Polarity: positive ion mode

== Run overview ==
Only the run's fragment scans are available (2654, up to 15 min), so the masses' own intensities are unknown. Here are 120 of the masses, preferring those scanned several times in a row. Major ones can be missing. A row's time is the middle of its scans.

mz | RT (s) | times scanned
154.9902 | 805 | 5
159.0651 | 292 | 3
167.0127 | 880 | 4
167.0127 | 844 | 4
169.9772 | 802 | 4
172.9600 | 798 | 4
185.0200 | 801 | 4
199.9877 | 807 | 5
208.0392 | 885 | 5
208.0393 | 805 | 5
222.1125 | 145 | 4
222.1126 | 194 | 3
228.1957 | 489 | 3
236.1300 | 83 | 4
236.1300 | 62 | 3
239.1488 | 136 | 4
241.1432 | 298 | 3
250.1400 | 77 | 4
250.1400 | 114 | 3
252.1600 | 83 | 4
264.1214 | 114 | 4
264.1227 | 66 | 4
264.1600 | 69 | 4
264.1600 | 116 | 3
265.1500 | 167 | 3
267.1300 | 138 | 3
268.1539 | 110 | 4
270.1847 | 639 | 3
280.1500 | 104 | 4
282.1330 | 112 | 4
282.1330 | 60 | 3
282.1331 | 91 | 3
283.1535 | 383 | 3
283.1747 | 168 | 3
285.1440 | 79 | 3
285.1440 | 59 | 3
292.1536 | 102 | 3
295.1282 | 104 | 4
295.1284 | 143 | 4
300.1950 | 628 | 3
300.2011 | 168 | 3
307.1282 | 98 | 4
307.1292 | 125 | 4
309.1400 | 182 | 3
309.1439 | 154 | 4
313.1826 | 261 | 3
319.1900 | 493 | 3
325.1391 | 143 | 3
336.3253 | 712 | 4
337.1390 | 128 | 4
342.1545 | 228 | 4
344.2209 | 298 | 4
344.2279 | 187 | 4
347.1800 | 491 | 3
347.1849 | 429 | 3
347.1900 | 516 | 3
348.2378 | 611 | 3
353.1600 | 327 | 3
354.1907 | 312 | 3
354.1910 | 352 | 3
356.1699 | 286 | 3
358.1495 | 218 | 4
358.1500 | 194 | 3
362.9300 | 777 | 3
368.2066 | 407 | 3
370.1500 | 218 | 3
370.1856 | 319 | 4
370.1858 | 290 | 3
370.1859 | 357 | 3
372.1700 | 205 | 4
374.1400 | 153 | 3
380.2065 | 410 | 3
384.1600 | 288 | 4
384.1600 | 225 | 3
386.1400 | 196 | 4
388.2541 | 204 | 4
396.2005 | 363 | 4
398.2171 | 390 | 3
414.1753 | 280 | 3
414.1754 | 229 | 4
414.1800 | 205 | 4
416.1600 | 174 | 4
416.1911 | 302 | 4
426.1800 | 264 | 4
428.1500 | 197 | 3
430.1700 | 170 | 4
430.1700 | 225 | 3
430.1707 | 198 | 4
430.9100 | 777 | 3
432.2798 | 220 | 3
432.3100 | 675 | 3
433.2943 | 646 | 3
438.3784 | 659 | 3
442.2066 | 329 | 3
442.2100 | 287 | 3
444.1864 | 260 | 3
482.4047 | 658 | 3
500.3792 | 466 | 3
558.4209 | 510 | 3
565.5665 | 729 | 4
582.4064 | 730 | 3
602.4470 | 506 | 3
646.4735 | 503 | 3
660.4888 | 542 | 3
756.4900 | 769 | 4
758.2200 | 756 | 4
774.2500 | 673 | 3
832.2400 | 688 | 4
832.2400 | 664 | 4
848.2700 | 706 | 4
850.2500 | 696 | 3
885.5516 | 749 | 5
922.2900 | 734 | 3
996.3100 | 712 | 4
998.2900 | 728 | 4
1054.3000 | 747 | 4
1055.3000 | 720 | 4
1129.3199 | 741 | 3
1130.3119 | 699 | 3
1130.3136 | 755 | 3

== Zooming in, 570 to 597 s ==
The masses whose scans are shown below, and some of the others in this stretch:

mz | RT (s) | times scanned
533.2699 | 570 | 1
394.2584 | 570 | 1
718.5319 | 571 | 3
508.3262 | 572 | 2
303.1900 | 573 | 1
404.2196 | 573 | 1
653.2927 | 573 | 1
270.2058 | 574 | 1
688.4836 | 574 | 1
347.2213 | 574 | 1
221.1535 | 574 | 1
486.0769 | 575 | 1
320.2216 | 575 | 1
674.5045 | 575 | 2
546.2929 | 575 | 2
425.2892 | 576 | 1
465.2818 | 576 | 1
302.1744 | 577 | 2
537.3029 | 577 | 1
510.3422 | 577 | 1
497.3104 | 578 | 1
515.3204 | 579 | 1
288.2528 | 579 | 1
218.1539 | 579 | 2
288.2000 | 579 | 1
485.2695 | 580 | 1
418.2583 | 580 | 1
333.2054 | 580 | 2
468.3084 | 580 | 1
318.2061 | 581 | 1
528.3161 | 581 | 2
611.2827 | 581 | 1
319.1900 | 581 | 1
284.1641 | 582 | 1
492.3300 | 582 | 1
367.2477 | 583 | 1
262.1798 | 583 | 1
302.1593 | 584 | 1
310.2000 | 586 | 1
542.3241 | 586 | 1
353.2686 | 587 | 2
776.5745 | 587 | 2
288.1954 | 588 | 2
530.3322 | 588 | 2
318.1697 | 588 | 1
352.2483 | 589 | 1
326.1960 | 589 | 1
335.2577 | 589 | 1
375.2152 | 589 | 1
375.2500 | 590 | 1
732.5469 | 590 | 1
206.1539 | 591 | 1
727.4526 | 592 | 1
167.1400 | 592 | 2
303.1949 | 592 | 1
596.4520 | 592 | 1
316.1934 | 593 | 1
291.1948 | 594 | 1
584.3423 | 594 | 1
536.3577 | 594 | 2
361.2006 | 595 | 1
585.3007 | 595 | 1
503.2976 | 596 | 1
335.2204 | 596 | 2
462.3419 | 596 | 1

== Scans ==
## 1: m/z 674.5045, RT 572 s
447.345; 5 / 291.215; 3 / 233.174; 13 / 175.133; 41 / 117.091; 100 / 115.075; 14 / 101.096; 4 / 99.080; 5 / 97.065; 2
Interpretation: [M+NH4]+ of C33H68O12, probably PPG (11), CC(O)COC(C)COC(C)COC(C)COC(C)COC(C)COC(C)COC(C)COC(C)COC(C)COC(C)CO. Class: Organooxygen compounds.
Candidates for C33H68O12 [M+NH4]+, with the chance of each:
- PPG (11), CC(O)COC(C)COC(C)COC(C)COC(C)COC(C)COC(C)COC(C)COC(C)COC(C)COC(C)CO, p=71%
- something else, p=29%
Peak formulas, by exact mass:
- m/z 233.174 C12H25O4+
- m/z 175.133 C9H19O3+
- m/z 117.091 C6H13O2+
- m/z 115.075 C6H11O2+
- m/z 101.096 C6H13O+
- m/z 99.080 C6H11O+

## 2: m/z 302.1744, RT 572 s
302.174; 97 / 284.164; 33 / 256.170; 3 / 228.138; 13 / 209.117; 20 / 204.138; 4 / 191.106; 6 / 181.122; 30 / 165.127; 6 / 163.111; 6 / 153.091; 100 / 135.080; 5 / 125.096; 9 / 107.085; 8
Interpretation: The ion is C18H24NO3+.
Peak formulas, by exact mass:
- m/z 302.174 C18H24NO3+ precursor
- m/z 284.164 C18H22NO2+ (loss of H2O)
- m/z 228.138 C15H18NO+ (loss of C3H6O2)
- m/z 209.117 C12H17O3+ (loss of C6H7N)
- m/z 191.106 C12H15O2+ (loss of C6H9NO)
- m/z 181.122 C11H17O2+ (loss of C7H7NO)
- m/z 165.127 C11H17O+ (loss of C7H7NO2)
- m/z 163.111 C11H15O+ (loss of C7H9NO2)
- m/z 153.091 C9H13O2+ (loss of C9H11NO)
- m/z 135.080 C9H11O+ (loss of C9H13NO2)
- m/z 125.096 C8H13O+ (loss of C10H11NO2)
- m/z 107.085 C8H11+ (loss of C10H13NO3)

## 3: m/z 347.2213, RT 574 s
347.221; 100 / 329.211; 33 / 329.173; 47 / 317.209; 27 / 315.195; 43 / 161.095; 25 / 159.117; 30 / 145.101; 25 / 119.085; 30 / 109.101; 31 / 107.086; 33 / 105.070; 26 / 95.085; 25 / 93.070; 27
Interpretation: The ion is C21H31O4+.
Peak formulas, by exact mass:
- m/z 347.221 C21H31O4+ precursor
- m/z 329.211 C21H29O3+ (loss of H2O)
- m/z 317.209 C20H29O3+ (loss of CH2O)
- m/z 315.195 C20H27O3+ (loss of CH4O)
- m/z 161.095 C11H13O+ (loss of C10H18O3)
- m/z 159.117 C12H15+ (loss of C9H16O4)
- m/z 145.101 C11H13+
- m/z 119.085 C9H11+
- m/z 109.101 C8H13+
- m/z 107.086 C8H11+
- m/z 105.070 C8H9+
- m/z 95.085 C7H11+
- m/z 93.070 C7H9+

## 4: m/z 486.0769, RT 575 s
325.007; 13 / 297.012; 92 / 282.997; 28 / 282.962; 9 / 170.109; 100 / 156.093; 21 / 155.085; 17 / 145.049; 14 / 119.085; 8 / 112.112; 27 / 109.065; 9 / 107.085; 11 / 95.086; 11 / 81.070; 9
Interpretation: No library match. Tentative formulas, best first: C21H16N3O11+ 0.23. Precursor loses C8H13NO5 to 282.997. By mass alone: 155.085 C12H11+, 119.085 C9H11+, 112.112 C7H14N+, 109.065 C7H9O+, 107.085 C8H11+, 95.086 C7H11+, 81.070 C6H9+.

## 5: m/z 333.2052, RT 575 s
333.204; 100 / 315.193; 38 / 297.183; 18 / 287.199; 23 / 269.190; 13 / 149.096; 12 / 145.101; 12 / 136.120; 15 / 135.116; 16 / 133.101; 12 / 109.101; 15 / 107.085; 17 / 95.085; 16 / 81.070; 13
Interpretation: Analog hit: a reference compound | CC1CCC2(CO)C(C(=O)O)=CCCC2C1(C)CCC(CO)CCO | [M+H-2H2O]+ | delta +13.9793 | +O -H2. 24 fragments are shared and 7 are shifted. That gives C20H29O4+. The link is tentative.
Peak formulas, by exact mass:
- m/z 333.204 C20H29O4+ precursor
- m/z 315.193 C20H27O3+ (loss of H2O)
- m/z 297.183 C20H25O2+ (loss of 2 H2O)
- m/z 287.199 C19H27O2+ (loss of CH2O2)
- m/z 269.190 C19H25O+ (loss of CH2O2 + H2O)
- m/z 149.096 C10H13O+ (loss of C10H16O3)
- m/z 145.101 C11H13+ (loss of C9H16O4)
- m/z 135.116 C10H15+ (loss of C10H14O4)
- m/z 133.101 C10H13+
- m/z 109.101 C8H13+
- m/z 107.085 C8H11+
- m/z 95.085 C7H11+
- m/z 81.070 C6H9+

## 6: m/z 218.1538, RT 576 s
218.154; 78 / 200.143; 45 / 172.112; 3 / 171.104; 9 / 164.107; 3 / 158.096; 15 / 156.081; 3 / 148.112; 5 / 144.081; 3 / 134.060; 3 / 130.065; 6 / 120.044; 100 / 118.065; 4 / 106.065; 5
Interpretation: Ion C14H20NO+, likely [M+H]+ of C14H19NO; structure open.
Peak formulas, by exact mass:
- m/z 218.154 C14H20NO+ precursor
- m/z 200.143 C14H18N+ (loss of H2O)
- m/z 158.096 C11H12N+ (loss of C3H8O)
- m/z 148.112 C10H14N+ (loss of C4H6O)
- m/z 130.065 C9H8N+ (loss of C5H12O)
- m/z 120.044 C7H6NO+ (loss of C7H14)
- m/z 118.065 C8H8N+ (loss of C6H12O)
- m/z 106.065 C7H8N+ (loss of C7H12O)

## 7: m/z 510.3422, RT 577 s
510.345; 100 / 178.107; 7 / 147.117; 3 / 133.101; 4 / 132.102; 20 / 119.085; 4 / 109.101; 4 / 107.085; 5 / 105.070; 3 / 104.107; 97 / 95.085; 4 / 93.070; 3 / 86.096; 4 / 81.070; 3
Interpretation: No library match. Tentative formulas, best first: C28H48NO7+ 0.83. If C28H48NO7+: assigned product ions: 178.107 C7H16NO4+, 132.102 C6H14NO2+, 109.101 C8H13+, 107.085 C8H11+, 104.107 C5H14NO+, 86.096 C5H12N+.

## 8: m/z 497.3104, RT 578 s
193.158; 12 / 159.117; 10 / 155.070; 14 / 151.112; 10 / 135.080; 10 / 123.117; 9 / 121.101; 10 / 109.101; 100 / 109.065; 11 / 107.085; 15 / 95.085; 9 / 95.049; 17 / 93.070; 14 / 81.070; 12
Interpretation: Ion C27H45O8+, likely [M+H]+ of C27H44O8; structure open.
Peak formulas, by exact mass:
- m/z 193.158 C13H21O+
- m/z 159.117 C12H15+
- m/z 155.070 C8H11O3+
- m/z 151.112 C10H15O+
- m/z 135.080 C9H11O+
- m/z 123.117 C9H15+
- m/z 121.101 C9H13+
- m/z 109.101 C8H13+
- m/z 109.065 C7H9O+
- m/z 107.085 C8H11+
- m/z 95.085 C7H11+
- m/z 95.049 C6H7O+
- m/z 93.070 C7H9+
- m/z 81.070 C6H9+

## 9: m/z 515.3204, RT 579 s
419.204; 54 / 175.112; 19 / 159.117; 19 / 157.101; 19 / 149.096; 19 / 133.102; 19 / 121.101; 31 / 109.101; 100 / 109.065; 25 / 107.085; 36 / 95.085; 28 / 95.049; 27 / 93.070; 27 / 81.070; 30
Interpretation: Ion formula probably C27H47O9+. Another ion of the same compound would help confirm this.
Peak formulas, by exact mass:
- m/z 175.112 C12H15O+
- m/z 159.117 C12H15+
- m/z 157.101 C12H13+
- m/z 149.096 C10H13O+
- m/z 133.102 C10H13+
- m/z 121.101 C9H13+
- m/z 109.101 C8H13+
- m/z 109.065 C7H9O+
- m/z 107.085 C8H11+
- m/z 95.085 C7H11+
- m/z 95.049 C6H7O+
- m/z 93.070 C7H9+
- m/z 81.070 C6H9+

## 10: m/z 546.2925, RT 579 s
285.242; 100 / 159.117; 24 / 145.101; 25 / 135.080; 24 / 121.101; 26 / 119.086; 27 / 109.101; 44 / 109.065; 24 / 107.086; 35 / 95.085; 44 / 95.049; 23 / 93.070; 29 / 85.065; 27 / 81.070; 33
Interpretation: Tentatively the lipid SQMG 14:0 (C23H44O11S, [M+NH4]+).
Peak formulas, by exact mass:
- m/z 285.242 C17H33O3+
- m/z 159.117 C12H15+
- m/z 145.101 C11H13+
- m/z 135.080 C9H11O+
- m/z 121.101 C9H13+
- m/z 119.086 C9H11+
- m/z 109.101 C8H13+
- m/z 109.065 C7H9O+
- m/z 107.086 C8H11+
- m/z 95.085 C7H11+
- m/z 95.049 C6H7O+
- m/z 93.070 C7H9+
- m/z 85.065 C5H9O+
- m/z 81.070 C6H9+

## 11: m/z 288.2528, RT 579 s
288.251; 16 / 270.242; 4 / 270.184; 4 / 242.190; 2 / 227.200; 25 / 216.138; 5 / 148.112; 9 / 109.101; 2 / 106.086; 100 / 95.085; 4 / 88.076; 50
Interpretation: Lauryl diethanolamide, CCCCCCCCCCCC(=O)N(CCO)CCO or a close isomer (C16H33NO3, [M+H]+). Class: Fatty Acyls.
Candidates for C16H33NO3 [M+H]+, with the chance of each:
- Lauryl diethanolamide, CCCCCCCCCCCC(=O)N(CCO)CCO, p=16%
- something else, p=84%
Peak formulas, by exact mass:
- m/z 288.251 C16H34NO3+ precursor
- m/z 227.200 C14H27O2+ (loss of C2H7NO)
- m/z 148.112 C10H14N+
- m/z 106.086 C4H12NO2+ (loss of C12H22O)
- m/z 88.076 C4H10NO+

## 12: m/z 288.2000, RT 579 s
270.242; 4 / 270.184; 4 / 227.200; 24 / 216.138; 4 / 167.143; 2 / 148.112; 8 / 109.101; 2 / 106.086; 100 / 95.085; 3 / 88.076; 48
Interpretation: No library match. Tentative formulas, best first: C15H30NO2S+ 0.19. By mass alone: 106.086 C4H12NO2+, 88.076 C4H10NO+.

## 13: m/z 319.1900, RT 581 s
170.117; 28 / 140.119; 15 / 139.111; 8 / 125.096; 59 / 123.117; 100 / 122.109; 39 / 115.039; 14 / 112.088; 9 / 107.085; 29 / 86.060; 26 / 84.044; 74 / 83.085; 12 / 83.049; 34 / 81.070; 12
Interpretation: The ion is C19H27O4+. A better scan would help confirm this.
Peak formulas, by exact mass:
- m/z 139.111 C9H15O+ (loss of C10H12O3)
- m/z 125.096 C8H13O+ (loss of C11H14O3)
- m/z 123.117 C9H15+ (loss of C10H12O4)
- m/z 115.039 C5H7O3+
- m/z 107.085 C8H11+
- m/z 83.085 C6H11+
- m/z 83.049 C5H7O+
- m/z 81.070 C6H9+

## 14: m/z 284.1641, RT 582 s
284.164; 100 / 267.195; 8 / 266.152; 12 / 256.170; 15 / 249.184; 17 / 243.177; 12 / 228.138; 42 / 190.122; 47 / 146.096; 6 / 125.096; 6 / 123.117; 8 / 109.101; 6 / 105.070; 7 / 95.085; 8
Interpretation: The ion is C18H22NO2+.
Peak formulas, by exact mass:
- m/z 284.164 C18H22NO2+ precursor
- m/z 266.152 C18H20NO+ (loss of H2O)
- m/z 256.170 C17H22NO+ (loss of CO)
- m/z 228.138 C15H18NO+ (loss of C3H4O)
- m/z 190.122 C12H16NO+ (loss of C6H6O)
- m/z 146.096 C10H12N+ (loss of C8H10O2)
- m/z 125.096 C8H13O+ (loss of C10H9NO)
- m/z 123.117 C9H15+ (loss of C9H7NO2)
- m/z 109.101 C8H13+ (loss of C10H9NO2)
- m/z 105.070 C8H9+ (loss of C10H13NO2)
- m/z 95.085 C7H11+ (loss of C11H11NO2)

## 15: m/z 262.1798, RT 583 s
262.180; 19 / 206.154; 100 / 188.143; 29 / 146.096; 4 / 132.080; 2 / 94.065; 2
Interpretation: Ion C16H24NO2+, likely [M+H]+ of C16H23NO2; structure open.
Peak formulas, by exact mass:
- m/z 262.180 C16H24NO2+ precursor
- m/z 206.154 C13H20NO+ (loss of C3H4O)
- m/z 188.143 C13H18N+ (loss of C3H6O2)

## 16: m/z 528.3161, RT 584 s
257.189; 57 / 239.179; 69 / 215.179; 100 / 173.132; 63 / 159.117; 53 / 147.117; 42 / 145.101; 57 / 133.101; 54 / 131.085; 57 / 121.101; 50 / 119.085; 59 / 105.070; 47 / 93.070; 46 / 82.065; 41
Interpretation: Ion formula probably C27H46NO9+.
Peak formulas, by exact mass:
- m/z 257.189 C18H25O+
- m/z 239.179 C18H23+
- m/z 215.179 C16H23+
- m/z 173.132 C13H17+
- m/z 159.117 C12H15+
- m/z 147.117 C11H15+
- m/z 145.101 C11H13+
- m/z 133.101 C10H13+
- m/z 131.085 C10H11+
- m/z 121.101 C9H13+
- m/z 119.085 C9H11+
- m/z 105.070 C8H9+
- m/z 93.070 C7H9+

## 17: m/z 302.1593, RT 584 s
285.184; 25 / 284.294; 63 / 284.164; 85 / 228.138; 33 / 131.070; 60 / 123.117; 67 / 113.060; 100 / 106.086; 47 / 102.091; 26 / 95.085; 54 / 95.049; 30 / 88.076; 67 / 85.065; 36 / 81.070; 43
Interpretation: Ion C14H24NO6+, likely [M+H]+ of C14H23NO6; structure open. Class: Fatty Acyls. Another ion of the same compound would help confirm this.
Peak formulas, by exact mass:
- m/z 131.070 C6H11O3+ (loss of C8H13NO3)
- m/z 123.117 C9H15+ (loss of C5H9NO6)
- m/z 113.060 C6H9O2+ (loss of C8H15NO4)
- m/z 106.086 C4H12NO2+ (loss of C10H12O4)
- m/z 102.091 C5H12NO+
- m/z 95.085 C7H11+
- m/z 95.049 C6H7O+
- m/z 88.076 C4H10NO+
- m/z 85.065 C5H9O+
- m/z 81.070 C6H9+

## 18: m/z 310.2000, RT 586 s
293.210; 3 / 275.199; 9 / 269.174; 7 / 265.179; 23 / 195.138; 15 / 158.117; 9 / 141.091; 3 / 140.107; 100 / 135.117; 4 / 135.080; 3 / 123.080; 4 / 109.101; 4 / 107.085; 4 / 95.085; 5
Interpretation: Ion formula probably C17H28NO4+.
Peak formulas, by exact mass:
- m/z 269.174 C15H25O4+ (loss of C2H3N)
- m/z 265.179 C16H25O3+ (loss of CH3NO)
- m/z 195.138 C12H19O2+ (loss of C5H9NO2)
- m/z 158.117 C8H16NO2+ (loss of C9H12O2)
- m/z 140.107 C8H14NO+ (loss of C9H14O3)
- m/z 123.080 C8H11O+ (loss of C9H17NO3)
- m/z 109.101 C8H13+
- m/z 107.085 C8H11+
- m/z 95.085 C7H11+

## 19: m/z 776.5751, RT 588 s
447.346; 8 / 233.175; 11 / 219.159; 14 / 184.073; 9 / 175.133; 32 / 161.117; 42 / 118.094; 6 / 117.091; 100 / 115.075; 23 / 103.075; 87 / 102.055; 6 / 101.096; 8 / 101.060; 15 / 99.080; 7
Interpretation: Ion C38H82NO14+, likely [M+NH4]+ of C38H78O14; structure open.
Candidates for C38H78O14 [M+NH4]+, with the chance of each:
- CCOCC(O)COC(C)COC(C)COC(C)COC(C)COC(C)COC(C)COC(C)COC(C)COC(C)COC(C)COC(C)CO, p=13%
- CC(O)COC(C)COC(C)COC(C)COC(C)COC(C)COC(C)COC(C)COC(C)COC(C)COC(C)COC(C)COCCO (in silico), p=8%
- CC(CO)OCC(C)OCC(C)OCC(C)OCC(C)OCC(C)OCC(C)OCC(C)OCC(C)OCC(C)OCC(C)OCC(C)OCCO (in silico), p=6%
- something else, p=73%
Peak formulas, by exact mass:
- m/z 233.175 C12H25O4+
- m/z 219.159 C11H23O4+
- m/z 175.133 C9H19O3+
- m/z 161.117 C8H17O3+
- m/z 117.091 C6H13O2+
- m/z 115.075 C6H11O2+
- m/z 103.075 C5H11O2+
- m/z 101.096 C6H13O+
- m/z 101.060 C5H9O2+
- m/z 99.080 C6H11O+

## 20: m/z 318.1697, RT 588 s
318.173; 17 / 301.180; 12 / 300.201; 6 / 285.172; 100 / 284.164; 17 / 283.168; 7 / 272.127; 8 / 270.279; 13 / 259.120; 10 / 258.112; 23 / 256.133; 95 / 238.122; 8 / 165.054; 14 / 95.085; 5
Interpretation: The ion is C18H24NO4+.
Peak formulas, by exact mass:
- m/z 318.173 C18H24NO4+ precursor
- m/z 272.127 C16H18NO3+ (loss of C2H6O)
- m/z 259.120 C15H17NO3+•
- m/z 258.112 C15H16NO3+ (loss of C3H8O)
- m/z 256.133 C16H18NO2+ (loss of C2H6O2)
- m/z 238.122 C16H16NO+
- m/z 165.054 C9H9O3+ (loss of C9H15NO)
- m/z 95.085 C7H11+

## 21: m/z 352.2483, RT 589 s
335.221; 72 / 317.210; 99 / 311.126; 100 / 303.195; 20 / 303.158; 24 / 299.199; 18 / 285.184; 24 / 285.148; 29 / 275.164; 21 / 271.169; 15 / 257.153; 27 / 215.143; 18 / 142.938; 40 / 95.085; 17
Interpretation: Ion C20H34NO4+, likely [M+NH4]+ of C20H30O4; structure open.
Peak formulas, by exact mass:
- m/z 335.221 C20H31O4+ (loss of NH3)
- m/z 317.210 C20H29O3+ (loss of H2O + NH3)
- m/z 303.195 C19H27O3+
- m/z 299.199 C20H27O2+ (loss of 2 H2O + NH3)
- m/z 285.184 C19H25O2+
- m/z 275.164 C17H23O3+
- m/z 271.169 C18H23O2+
- m/z 257.153 C17H21O2+
- m/z 95.085 C7H11+

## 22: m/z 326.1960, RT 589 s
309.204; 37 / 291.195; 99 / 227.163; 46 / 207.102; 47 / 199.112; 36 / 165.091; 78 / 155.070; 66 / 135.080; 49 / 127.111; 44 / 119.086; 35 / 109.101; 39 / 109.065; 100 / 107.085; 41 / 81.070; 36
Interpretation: Ion formula probably C17H28NO5+.
Peak formulas, by exact mass:
- m/z 227.163 C13H23O3+ (loss of C4H5NO2)
- m/z 207.102 C12H15O3+ (loss of C5H13NO2)
- m/z 199.112 C14H15O+
- m/z 165.091 C10H13O2+ (loss of C7H15NO3)
- m/z 155.070 C8H11O3+ (loss of C9H17NO2)
- m/z 135.080 C9H11O+ (loss of C8H17NO4)
- m/z 127.111 C8H15O+ (loss of C9H13NO4)
- m/z 119.086 C9H11+
- m/z 109.101 C8H13+
- m/z 109.065 C7H9O+
- m/z 107.085 C8H11+
- m/z 81.070 C6H9+

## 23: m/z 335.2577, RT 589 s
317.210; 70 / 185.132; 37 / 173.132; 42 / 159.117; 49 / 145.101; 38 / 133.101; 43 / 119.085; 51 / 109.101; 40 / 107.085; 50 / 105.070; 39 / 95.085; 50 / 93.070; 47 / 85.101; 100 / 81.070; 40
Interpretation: The ion is C21H35O3+.
Peak formulas, by exact mass:
- m/z 173.132 C13H17+ (loss of C8H18O3)
- m/z 159.117 C12H15+ (loss of C9H20O3)
- m/z 145.101 C11H13+ (loss of C10H22O3)
- m/z 133.101 C10H13+
- m/z 119.085 C9H11+
- m/z 109.101 C8H13+
- m/z 107.085 C8H11+
- m/z 105.070 C8H9+
- m/z 95.085 C7H11+
- m/z 93.070 C7H9+
- m/z 85.101 C6H13+
- m/z 81.070 C6H9+

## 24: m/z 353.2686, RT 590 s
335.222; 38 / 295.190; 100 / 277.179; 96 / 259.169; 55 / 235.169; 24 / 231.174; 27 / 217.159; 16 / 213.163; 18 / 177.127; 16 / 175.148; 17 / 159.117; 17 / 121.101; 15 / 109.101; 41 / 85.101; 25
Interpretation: Ion C21H37O4+, likely [M+H]+ of C21H36O4; structure open. A better scan would help confirm this.
Peak formulas, by exact mass:
- m/z 295.190 C17H27O4+ (loss of C4H10)
- m/z 235.169 C15H23O2+ (loss of C6H14O2)
- m/z 177.127 C12H17O+ (loss of C9H20O3)
- m/z 175.148 C13H19+ (loss of C8H18O4)
- m/z 159.117 C12H15+
- m/z 121.101 C9H13+
- m/z 109.101 C8H13+
- m/z 85.101 C6H13+

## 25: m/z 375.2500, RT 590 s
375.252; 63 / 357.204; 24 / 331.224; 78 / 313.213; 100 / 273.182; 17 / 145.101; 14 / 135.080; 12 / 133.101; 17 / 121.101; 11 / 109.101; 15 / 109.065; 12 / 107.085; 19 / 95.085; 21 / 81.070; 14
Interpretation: Comes out with scan 24, and the two masses fit one molecule, C21H36O4, as [M+H]+ there and [M+Na]+ here. The ion is then C21H36NaO4+.
Peak formulas, by exact mass:
- m/z 375.252 C21H36NaO4+ precursor
- m/z 331.224 C19H32NaO3+ (loss of C2H4O)
- m/z 313.213 C19H30NaO2+ (loss of C2H6O2)
- m/z 273.182 C16H26NaO2+ (loss of C5H10O2)
- m/z 145.101 C11H13+
- m/z 135.080 C9H11O+
- m/z 133.101 C10H13+
- m/z 121.101 C9H13+
- m/z 109.101 C8H13+
- m/z 109.065 C7H9O+
- m/z 107.085 C8H11+
- m/z 95.085 C7H11+
- m/z 81.070 C6H9+

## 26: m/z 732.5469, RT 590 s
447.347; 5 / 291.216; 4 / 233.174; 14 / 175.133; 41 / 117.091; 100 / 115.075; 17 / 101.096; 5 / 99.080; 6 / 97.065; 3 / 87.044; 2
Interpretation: [M+NH4]+ of C36H74O13, probably PPG (12), CC(O)COC(C)COC(C)COC(C)COC(C)COC(C)COC(C)COC(C)COC(C)COC(C)COC(C)COC(C)CO. Class: Organooxygen compounds.
Candidates for C36H74O13 [M+NH4]+, with the chance of each:
- PPG (12), CC(O)COC(C)COC(C)COC(C)COC(C)COC(C)COC(C)COC(C)COC(C)COC(C)COC(C)COC(C)CO, p=89%
- something else, p=11%
Peak formulas, by exact mass:
- m/z 233.174 C12H25O4+
- m/z 175.133 C9H19O3+
- m/z 117.091 C6H13O2+
- m/z 115.075 C6H11O2+
- m/z 101.096 C6H13O+
- m/z 99.080 C6H11O+

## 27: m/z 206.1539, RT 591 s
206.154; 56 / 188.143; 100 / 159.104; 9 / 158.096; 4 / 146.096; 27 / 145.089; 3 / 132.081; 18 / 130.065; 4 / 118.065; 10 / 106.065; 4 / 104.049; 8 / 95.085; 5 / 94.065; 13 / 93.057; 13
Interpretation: Ion C13H20NO+, likely [M+H]+ of C13H19NO; structure open.
Peak formulas, by exact mass:
- m/z 206.154 C13H20NO+ precursor
- m/z 188.143 C13H18N+ (loss of H2O)
- m/z 146.096 C10H12N+ (loss of C3H8O)
- m/z 132.081 C9H10N+ (loss of C4H10O)
- m/z 118.065 C8H8N+ (loss of C5H12O)
- m/z 104.049 C7H6N+ (loss of C6H14O)
- m/z 95.085 C7H11+ (loss of C6H9NO)
- m/z 94.065 C6H8N+ (loss of C7H12O)
- m/z 93.057 C6H7N+•

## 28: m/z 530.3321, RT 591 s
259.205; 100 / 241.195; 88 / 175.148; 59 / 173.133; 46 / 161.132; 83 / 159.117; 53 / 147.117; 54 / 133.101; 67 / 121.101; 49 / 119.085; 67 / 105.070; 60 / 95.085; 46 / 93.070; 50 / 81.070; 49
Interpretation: Level 3: related to the [M+NH4]+ ion of a known compound, C=C1C(OC2OC(CO)C(O)C(O)C2O)CC2C(C)(C)C(O)CCC2(C)C1CCC(C)=CCO, with +CO (+27.9949 Da). 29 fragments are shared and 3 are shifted. Ion C27H48NO9+, neutral C27H44O9. The formula is firmer than the structure.
Peak formulas, by exact mass:
- m/z 241.195 C18H25+
- m/z 175.148 C13H19+
- m/z 173.133 C13H17+
- m/z 161.132 C12H17+
- m/z 159.117 C12H15+
- m/z 147.117 C11H15+
- m/z 133.101 C10H13+
- m/z 121.101 C9H13+
- m/z 119.085 C9H11+
- m/z 105.070 C8H9+
- m/z 95.085 C7H11+
- m/z 93.070 C7H9+
- m/z 81.070 C6H9+

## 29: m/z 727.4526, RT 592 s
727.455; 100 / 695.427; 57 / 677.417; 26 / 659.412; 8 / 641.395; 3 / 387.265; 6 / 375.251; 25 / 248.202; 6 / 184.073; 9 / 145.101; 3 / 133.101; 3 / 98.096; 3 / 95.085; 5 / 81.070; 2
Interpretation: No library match. Tentative formulas, best first: C41H63N2O9+ 0.11. Precursor loses CH4O to 695.427. By mass alone: 145.101 C11H13+, 95.085 C7H11+.

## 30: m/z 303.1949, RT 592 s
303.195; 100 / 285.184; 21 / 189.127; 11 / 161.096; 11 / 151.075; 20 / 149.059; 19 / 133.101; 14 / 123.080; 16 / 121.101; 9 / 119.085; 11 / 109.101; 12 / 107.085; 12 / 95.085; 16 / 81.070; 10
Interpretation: The ion is C19H27O3+.
Peak formulas, by exact mass:
- m/z 303.195 C19H27O3+ precursor
- m/z 285.184 C19H25O2+ (loss of H2O)
- m/z 189.127 C13H17O+ (loss of C6H10O2)
- m/z 161.096 C11H13O+ (loss of C8H14O2)
- m/z 151.075 C9H11O2+ (loss of C10H16O)
- m/z 149.059 C9H9O2+ (loss of C10H18O)
- m/z 133.101 C10H13+ (loss of C9H14O3)
- m/z 123.080 C8H11O+ (loss of C11H16O2)
- m/z 121.101 C9H13+ (loss of C10H14O3)
- m/z 119.085 C9H11+ (loss of C10H16O3)
- m/z 109.101 C8H13+ (loss of C11H14O3)
- m/z 107.085 C8H11+ (loss of C11H16O3)
- m/z 95.085 C7H11+
- m/z 81.070 C6H9+

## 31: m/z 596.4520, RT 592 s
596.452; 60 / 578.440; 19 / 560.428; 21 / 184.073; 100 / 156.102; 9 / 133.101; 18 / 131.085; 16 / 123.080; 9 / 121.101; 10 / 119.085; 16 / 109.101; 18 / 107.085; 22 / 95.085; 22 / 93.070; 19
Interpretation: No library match. Formula: undetermined. Precursor loses H2O to 578.440. By mass alone: 156.102 C8H14NO2+, 133.101 C10H13+, 131.085 C10H11+, 123.080 C8H11O+, 121.101 C9H13+, 119.085 C9H11+, 109.101 C8H13+, 107.085 C8H11+, 95.085 C7H11+, 93.070 C7H9+.

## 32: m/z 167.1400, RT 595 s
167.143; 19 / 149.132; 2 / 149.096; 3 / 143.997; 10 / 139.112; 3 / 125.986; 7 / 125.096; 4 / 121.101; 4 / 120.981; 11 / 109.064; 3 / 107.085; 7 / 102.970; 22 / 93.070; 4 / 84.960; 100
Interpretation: Ion formula probably C11H19O+. Some main peaks are unassigned, so the spectrum may be mixed.

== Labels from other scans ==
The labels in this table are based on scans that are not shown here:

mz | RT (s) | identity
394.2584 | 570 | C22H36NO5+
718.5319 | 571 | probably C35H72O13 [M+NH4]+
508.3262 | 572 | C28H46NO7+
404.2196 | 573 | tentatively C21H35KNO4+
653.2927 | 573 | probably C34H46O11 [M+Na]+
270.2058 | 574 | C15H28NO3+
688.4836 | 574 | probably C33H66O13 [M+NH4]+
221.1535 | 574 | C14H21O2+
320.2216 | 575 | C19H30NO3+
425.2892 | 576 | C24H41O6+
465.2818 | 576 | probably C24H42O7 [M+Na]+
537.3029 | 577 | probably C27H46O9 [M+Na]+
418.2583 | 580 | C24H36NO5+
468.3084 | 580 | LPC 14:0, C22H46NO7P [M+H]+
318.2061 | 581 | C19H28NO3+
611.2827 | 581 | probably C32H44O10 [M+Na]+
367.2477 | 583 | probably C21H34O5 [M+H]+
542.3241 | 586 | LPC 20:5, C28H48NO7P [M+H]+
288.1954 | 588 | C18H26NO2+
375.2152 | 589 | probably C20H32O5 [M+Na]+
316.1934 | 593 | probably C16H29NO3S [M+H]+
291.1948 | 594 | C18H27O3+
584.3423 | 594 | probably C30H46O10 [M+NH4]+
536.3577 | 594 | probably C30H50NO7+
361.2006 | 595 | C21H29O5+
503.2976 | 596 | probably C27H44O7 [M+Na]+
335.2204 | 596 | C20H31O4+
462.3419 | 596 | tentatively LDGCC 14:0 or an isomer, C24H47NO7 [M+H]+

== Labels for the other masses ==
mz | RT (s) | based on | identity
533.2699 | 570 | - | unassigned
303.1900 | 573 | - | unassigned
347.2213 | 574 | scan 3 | C21H31O4+
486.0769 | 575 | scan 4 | unassigned
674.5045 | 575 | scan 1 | likely PPG (11), C33H68O12 [M+NH4]+, usually a lab contaminant
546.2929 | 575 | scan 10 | tentatively SQMG 14:0, C23H44O11S [M+NH4]+
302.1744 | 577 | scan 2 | C18H24NO3+
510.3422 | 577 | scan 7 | unassigned
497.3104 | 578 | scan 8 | probably C27H44O8 [M+H]+
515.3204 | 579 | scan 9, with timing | probably [M+H]+ of the molecule that gives 537.3029 (C27H46O9)
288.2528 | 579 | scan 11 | Lauryl diethanolamide or an isomer, C16H33NO3 [M+H]+, usually a lab contaminant
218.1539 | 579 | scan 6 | probably C14H19NO [M+H]+
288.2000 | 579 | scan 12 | unassigned
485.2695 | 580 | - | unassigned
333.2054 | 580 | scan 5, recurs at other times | C20H29O4+ (perhaps background, or a peak's tail)
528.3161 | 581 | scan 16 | tentatively C27H46NO9+
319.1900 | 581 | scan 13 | probably C19H27O4+
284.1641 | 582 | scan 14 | C18H22NO2+
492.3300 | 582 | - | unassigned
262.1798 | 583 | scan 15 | probably C16H23NO2 [M+H]+
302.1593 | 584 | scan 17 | probably C14H23NO6 [M+H]+
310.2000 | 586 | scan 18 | tentatively C17H28NO4+
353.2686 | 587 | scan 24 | probably C21H36O4 [M+H]+
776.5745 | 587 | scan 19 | probably C38H78O14 [M+NH4]+
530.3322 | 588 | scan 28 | probably C27H44O9 [M+NH4]+
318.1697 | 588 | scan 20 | C18H24NO4+
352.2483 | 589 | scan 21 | probably C20H30O4 [M+NH4]+
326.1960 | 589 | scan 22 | tentatively C17H28NO5+
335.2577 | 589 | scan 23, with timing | probably [M+H-H2O]+ of the molecule that gives 353.2686 (C21H36O4)
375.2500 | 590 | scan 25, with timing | probably [M+Na]+ of the molecule that gives 353.2686 (C21H36O4)
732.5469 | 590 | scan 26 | likely PPG (12), C36H74O13 [M+NH4]+, usually a lab contaminant
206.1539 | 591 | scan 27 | probably C13H19NO [M+H]+
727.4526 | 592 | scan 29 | unassigned
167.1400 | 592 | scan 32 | tentatively C11H19O+ (the spectrum may be mixed)
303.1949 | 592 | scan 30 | C19H27O3+
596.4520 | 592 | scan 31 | unassigned
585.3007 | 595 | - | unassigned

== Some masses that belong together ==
- At 577 s, 2 masses probably come from one molecule, C27H46O9: 537.3029 [M+Na]+ and 515.3204 [M+H]+.
- At 587 s, 3 masses probably come from one molecule, C21H36O4: 353.2686 [M+H]+, 375.2500 [M+Na]+ and 335.2577 [M+H-H2O]+.